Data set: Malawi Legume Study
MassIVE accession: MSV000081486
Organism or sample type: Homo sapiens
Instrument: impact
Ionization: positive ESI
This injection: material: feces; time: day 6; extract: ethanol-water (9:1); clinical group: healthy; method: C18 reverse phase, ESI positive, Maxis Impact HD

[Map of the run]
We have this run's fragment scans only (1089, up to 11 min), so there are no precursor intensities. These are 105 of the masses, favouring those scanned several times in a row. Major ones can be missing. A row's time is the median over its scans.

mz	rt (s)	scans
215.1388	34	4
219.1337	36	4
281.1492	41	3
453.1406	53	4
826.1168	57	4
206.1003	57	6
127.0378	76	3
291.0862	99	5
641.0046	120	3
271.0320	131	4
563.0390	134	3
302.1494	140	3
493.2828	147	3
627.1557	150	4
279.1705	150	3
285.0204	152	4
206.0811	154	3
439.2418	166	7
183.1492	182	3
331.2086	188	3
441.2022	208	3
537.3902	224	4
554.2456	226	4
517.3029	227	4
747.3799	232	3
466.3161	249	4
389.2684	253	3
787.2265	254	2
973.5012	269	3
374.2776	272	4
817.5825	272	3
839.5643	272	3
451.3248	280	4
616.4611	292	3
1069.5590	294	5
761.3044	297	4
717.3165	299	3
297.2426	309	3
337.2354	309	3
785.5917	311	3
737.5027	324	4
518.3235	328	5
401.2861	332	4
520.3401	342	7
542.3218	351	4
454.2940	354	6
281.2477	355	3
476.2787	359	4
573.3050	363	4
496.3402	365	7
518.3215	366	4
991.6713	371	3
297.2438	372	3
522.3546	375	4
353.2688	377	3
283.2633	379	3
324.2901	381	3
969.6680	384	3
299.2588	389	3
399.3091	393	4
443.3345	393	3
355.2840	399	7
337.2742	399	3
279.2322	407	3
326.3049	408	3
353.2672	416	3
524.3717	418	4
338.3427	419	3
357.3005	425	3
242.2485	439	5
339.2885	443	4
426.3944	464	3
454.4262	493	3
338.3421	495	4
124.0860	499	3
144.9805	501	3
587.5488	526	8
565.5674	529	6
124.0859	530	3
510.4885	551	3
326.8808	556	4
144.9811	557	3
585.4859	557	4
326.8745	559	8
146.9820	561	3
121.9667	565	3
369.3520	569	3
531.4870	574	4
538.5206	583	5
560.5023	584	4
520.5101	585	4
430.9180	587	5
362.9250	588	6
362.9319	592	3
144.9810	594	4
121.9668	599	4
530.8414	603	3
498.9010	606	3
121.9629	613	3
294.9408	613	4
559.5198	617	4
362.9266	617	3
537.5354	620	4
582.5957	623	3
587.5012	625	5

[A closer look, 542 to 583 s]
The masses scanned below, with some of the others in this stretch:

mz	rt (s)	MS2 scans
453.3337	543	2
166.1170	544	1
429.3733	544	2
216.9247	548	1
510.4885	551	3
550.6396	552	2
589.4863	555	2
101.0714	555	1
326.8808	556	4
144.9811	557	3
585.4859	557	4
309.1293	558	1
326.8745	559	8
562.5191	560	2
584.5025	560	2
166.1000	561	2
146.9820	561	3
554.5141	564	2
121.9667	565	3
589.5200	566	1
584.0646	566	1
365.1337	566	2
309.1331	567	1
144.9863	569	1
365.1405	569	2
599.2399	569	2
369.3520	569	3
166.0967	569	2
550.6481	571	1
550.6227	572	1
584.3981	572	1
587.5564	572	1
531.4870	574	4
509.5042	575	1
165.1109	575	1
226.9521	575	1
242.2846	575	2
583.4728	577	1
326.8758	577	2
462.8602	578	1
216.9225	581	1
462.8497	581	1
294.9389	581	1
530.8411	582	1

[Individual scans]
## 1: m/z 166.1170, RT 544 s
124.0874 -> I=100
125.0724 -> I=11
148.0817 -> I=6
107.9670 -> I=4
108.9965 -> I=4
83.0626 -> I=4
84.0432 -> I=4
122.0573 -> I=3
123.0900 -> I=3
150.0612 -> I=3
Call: Likely formula C8H12N4 ([M+H]+, ion C8H13N4+). What was isolated is the M+1 isotope of that ion. Confidence 0.91.

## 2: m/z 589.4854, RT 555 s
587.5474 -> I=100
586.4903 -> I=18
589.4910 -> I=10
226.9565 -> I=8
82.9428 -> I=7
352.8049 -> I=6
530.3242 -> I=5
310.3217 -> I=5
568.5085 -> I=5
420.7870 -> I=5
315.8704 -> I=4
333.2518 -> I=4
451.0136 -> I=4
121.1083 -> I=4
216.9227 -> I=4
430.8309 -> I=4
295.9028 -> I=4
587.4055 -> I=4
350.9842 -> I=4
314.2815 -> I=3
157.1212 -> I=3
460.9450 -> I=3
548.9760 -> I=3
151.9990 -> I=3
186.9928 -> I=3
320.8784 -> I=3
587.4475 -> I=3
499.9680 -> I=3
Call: Tentative composition C35H66NaO5+. Another ion of the same compound would help confirm this. Some main peaks are unassigned, so the spectrum may be mixed.

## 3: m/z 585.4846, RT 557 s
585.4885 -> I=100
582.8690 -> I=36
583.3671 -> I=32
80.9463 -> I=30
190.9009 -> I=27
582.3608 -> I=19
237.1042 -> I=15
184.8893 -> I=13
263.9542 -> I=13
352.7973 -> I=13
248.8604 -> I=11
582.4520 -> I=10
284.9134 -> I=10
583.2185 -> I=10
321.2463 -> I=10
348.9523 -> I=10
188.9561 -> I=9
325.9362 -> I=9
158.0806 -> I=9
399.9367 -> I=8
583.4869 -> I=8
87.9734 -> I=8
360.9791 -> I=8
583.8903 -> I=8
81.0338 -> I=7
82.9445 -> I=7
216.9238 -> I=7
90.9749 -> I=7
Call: Tentative composition C38H65O4+. This scan alone may not settle the call. Some main peaks are unassigned, so the spectrum may be mixed.

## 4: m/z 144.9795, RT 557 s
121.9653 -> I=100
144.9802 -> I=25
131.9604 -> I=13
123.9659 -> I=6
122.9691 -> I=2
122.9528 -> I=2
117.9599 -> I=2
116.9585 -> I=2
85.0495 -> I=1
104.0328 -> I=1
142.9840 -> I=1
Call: Reads as inorganic or metal-containing ion. Confidence 0.80.

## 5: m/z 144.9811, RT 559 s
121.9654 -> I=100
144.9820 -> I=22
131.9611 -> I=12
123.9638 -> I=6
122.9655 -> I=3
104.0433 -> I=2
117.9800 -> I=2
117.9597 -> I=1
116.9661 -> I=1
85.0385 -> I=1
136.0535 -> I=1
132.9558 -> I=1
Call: Reads as inorganic or metal-containing ion. Confidence 0.80.

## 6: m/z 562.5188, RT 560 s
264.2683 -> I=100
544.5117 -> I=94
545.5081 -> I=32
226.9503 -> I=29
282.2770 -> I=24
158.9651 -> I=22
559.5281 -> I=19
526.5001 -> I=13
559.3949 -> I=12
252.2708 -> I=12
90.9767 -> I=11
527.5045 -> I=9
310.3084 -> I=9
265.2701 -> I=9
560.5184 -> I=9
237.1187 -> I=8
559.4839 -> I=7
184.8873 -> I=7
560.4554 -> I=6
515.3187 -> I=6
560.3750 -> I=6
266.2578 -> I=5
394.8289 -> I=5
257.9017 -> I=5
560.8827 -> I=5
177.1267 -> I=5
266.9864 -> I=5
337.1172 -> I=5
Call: Cer 18:1;O2/18:2, C36H67NO3, [M+H]+; ceramide by its class-specific fragments. Double-bond positions are not determined.
Assigned peaks:
  544.5117: C36H66NO2+
  526.5001: C36H64NO+
  310.3084: C20H40NO+
  264.2683: C18H34N+
  177.1267: C12H17O+

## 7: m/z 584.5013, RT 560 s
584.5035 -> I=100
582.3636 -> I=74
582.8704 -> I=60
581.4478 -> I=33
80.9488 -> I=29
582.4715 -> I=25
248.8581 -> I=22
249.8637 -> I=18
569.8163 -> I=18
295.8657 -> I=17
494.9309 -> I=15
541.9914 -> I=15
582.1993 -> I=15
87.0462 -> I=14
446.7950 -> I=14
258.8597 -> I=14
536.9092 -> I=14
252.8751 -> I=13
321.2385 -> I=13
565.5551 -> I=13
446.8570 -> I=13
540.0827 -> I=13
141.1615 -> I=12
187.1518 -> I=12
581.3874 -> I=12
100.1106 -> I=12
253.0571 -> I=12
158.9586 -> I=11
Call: Elutes with scan 6, and the two masses fit one molecule, C36H67NO3, as [M+H]+ there and [M+Na]+ here. So this ion is probably C36H67NNaO3+.

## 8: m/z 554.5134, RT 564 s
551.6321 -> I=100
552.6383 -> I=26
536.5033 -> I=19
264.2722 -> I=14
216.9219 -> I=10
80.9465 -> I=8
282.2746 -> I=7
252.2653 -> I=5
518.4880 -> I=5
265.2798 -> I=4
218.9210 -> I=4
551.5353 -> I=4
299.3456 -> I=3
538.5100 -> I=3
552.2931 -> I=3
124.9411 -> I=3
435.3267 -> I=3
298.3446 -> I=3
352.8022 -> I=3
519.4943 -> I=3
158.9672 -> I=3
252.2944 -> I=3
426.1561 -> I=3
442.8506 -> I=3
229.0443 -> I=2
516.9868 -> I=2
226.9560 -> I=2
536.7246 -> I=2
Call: Composition C34H68NO4+; not identified further. This scan alone may not settle the call. Some main peaks are unassigned, so the spectrum may be mixed.

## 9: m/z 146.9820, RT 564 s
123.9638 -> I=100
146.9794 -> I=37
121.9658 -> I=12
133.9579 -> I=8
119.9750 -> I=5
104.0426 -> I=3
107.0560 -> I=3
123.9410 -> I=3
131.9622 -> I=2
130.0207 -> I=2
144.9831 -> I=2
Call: Reads as inorganic or metal-containing ion. Confidence 0.80.

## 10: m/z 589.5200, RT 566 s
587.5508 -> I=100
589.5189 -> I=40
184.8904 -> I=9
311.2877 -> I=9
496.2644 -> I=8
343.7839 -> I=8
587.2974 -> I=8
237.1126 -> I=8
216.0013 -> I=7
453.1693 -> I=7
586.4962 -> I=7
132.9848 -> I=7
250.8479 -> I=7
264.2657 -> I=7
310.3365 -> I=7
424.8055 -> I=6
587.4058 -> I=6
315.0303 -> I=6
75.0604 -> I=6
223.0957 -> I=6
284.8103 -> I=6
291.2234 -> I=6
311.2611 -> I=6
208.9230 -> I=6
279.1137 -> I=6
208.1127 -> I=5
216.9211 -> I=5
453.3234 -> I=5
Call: Tentative composition C38H69O4+. This scan alone may not settle the call.

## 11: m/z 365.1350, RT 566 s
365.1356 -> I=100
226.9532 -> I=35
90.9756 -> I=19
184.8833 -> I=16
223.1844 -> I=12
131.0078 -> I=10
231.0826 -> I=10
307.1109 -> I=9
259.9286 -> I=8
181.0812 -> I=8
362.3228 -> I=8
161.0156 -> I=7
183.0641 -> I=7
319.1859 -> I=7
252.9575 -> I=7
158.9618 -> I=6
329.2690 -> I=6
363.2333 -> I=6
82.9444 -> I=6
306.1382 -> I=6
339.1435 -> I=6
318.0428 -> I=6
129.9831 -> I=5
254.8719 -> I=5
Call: Tentative composition C20H22NaO5+. This scan alone may not settle the call.

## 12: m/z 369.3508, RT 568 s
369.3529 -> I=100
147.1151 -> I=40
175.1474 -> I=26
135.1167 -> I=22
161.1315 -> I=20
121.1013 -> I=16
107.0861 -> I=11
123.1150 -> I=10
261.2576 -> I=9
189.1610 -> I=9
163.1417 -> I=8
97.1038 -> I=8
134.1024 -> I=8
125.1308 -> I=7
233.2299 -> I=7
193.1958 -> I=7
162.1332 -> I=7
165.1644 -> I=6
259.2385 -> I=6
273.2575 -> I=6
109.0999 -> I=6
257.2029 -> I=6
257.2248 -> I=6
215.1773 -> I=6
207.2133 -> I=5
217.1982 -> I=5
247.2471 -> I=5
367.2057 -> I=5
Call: Tentative composition C27H45+.

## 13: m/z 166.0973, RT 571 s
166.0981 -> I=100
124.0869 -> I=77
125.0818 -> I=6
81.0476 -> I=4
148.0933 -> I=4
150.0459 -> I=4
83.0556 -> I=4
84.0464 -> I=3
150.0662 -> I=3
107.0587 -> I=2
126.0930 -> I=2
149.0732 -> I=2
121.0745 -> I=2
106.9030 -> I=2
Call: Tentative composition C8H12N3O+. This scan alone may not settle the call. Confidence 0.80.
Structure candidates for C8H11N3O [M+H]+, most likely first:
  N-(2,5-dimethylpyrimidin-4-yl)acetamide, CC(=O)Nc1nc(C)ncc1C (in silico): 6%
  CC(=O)Nc1cnc(C)nc1C (in silico): 3%
  CC(=O)Nc1nc(C)cnc1C (in silico): 3%
  none of these: 88%
Assigned peaks:
  166.0981: C8H12N3O+ (precursor)
  124.0869: C6H10N3+

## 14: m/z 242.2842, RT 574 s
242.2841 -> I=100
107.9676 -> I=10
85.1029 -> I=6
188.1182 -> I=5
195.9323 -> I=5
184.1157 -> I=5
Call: Composition C16H36N+; not identified further.

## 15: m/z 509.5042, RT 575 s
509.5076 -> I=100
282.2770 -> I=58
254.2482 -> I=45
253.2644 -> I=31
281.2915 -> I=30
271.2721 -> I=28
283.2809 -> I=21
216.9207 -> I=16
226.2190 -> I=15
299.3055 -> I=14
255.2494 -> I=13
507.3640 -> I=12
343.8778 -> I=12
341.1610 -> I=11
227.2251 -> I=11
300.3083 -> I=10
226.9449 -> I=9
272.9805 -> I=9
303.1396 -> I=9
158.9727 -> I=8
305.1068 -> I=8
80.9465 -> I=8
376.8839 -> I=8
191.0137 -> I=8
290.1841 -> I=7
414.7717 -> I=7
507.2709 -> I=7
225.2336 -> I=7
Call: Composition C32H65N2O2+; not identified further. This scan alone may not settle the call.

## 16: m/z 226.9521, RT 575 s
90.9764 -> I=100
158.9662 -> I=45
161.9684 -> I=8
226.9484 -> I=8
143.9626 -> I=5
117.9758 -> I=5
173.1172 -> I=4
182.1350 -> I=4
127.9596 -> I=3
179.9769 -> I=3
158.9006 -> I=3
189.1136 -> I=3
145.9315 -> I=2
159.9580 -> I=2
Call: Reads as salt cluster ion. Confidence 0.97.

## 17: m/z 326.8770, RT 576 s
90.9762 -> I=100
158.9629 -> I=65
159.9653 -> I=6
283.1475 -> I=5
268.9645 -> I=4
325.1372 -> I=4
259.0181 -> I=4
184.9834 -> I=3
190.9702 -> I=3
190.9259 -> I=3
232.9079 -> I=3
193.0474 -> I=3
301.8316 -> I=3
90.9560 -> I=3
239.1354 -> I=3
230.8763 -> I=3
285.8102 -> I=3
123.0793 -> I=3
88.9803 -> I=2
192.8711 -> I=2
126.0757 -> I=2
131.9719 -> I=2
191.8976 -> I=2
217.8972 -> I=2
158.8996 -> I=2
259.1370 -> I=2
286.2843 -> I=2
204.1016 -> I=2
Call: Probably not a sample metabolite as such: salt cluster ion, C2H4O4Cl2F3Na3K+. Confidence 0.97.

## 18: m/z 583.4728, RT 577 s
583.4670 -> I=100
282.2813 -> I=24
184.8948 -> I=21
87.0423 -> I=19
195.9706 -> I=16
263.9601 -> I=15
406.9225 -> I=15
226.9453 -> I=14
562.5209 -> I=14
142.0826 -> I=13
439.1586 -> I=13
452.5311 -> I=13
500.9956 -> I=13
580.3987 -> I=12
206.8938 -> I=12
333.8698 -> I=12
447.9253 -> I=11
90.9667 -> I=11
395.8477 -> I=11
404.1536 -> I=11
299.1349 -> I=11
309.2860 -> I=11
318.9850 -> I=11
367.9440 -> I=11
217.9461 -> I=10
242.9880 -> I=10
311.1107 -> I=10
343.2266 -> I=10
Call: Tentative composition C36H64NaO4+. Another ion of the same compound would help confirm this. Some main peaks are unassigned, so the spectrum may be mixed.

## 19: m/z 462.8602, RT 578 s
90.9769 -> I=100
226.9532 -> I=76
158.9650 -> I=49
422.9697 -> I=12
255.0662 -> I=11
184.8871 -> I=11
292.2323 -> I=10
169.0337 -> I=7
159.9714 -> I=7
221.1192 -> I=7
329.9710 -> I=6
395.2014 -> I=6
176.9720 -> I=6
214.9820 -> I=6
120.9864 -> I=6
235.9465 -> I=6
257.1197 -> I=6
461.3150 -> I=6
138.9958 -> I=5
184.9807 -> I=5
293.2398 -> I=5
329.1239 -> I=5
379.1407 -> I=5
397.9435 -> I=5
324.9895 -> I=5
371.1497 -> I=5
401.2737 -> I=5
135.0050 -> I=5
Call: Reads as inorganic or metal-containing ion. This scan alone may not settle the call. Confidence 0.61.

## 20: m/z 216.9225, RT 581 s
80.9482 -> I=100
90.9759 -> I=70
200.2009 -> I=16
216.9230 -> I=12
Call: Tentative composition C5H4Cl3O3+.

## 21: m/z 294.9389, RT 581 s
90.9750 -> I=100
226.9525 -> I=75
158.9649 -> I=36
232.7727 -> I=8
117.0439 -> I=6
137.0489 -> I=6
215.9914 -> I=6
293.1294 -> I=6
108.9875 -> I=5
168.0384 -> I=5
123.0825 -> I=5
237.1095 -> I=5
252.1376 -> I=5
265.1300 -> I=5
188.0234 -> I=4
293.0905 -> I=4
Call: Reads as salt cluster ion. Confidence 0.97.

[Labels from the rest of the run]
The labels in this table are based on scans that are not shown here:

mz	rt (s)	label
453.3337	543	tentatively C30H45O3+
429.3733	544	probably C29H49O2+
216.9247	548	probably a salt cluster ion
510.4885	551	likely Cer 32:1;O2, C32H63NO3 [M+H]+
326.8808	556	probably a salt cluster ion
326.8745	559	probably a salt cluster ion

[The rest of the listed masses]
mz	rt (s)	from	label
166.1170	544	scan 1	perhaps an isotope peak of C8H13N4+
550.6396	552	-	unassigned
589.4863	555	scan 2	tentatively C35H66NaO5+ (the spectrum may be mixed)
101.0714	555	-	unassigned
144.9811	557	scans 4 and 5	probably an inorganic or metal-containing ion
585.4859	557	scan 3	tentatively C38H65O4+ (the spectrum may be mixed)
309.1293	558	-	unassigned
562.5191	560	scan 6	Cer 18:1;O2/18:2, C36H67NO3 [M+H]+
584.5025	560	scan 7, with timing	probably [M+Na]+ of the molecule that gives 562.5191 (Cer 18:1;O2/18:2)
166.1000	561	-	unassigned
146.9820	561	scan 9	probably an inorganic or metal-containing ion
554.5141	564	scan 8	probably C34H68NO4+ (the spectrum may be mixed)
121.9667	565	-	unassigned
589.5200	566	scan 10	tentatively C38H69O4+
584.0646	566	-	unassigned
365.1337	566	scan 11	tentatively C20H22NaO5+
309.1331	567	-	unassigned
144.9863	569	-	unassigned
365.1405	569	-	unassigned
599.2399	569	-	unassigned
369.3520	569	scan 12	tentatively C27H45+
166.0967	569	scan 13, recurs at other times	tentatively C8H12N3O+ (perhaps background, or a peak's tail)
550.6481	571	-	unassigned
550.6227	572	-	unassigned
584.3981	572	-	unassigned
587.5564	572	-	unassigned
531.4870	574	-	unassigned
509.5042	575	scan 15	probably C32H65N2O2+
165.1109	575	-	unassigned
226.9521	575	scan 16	probably a salt cluster ion
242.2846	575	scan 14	probably C16H36N+
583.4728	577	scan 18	tentatively C36H64NaO4+ (the spectrum may be mixed)
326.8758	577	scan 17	probably a salt cluster ion
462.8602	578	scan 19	probably an inorganic or metal-containing ion
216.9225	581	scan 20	tentatively C5H4Cl3O3+
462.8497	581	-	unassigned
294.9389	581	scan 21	probably a salt cluster ion
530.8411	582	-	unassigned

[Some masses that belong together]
- At 560 s, 2 masses probably come from one molecule, Cer 18:1;O2/18:2 (C36H67NO3): 562.5191 [M+H]+ and 584.5025 [M+Na]+.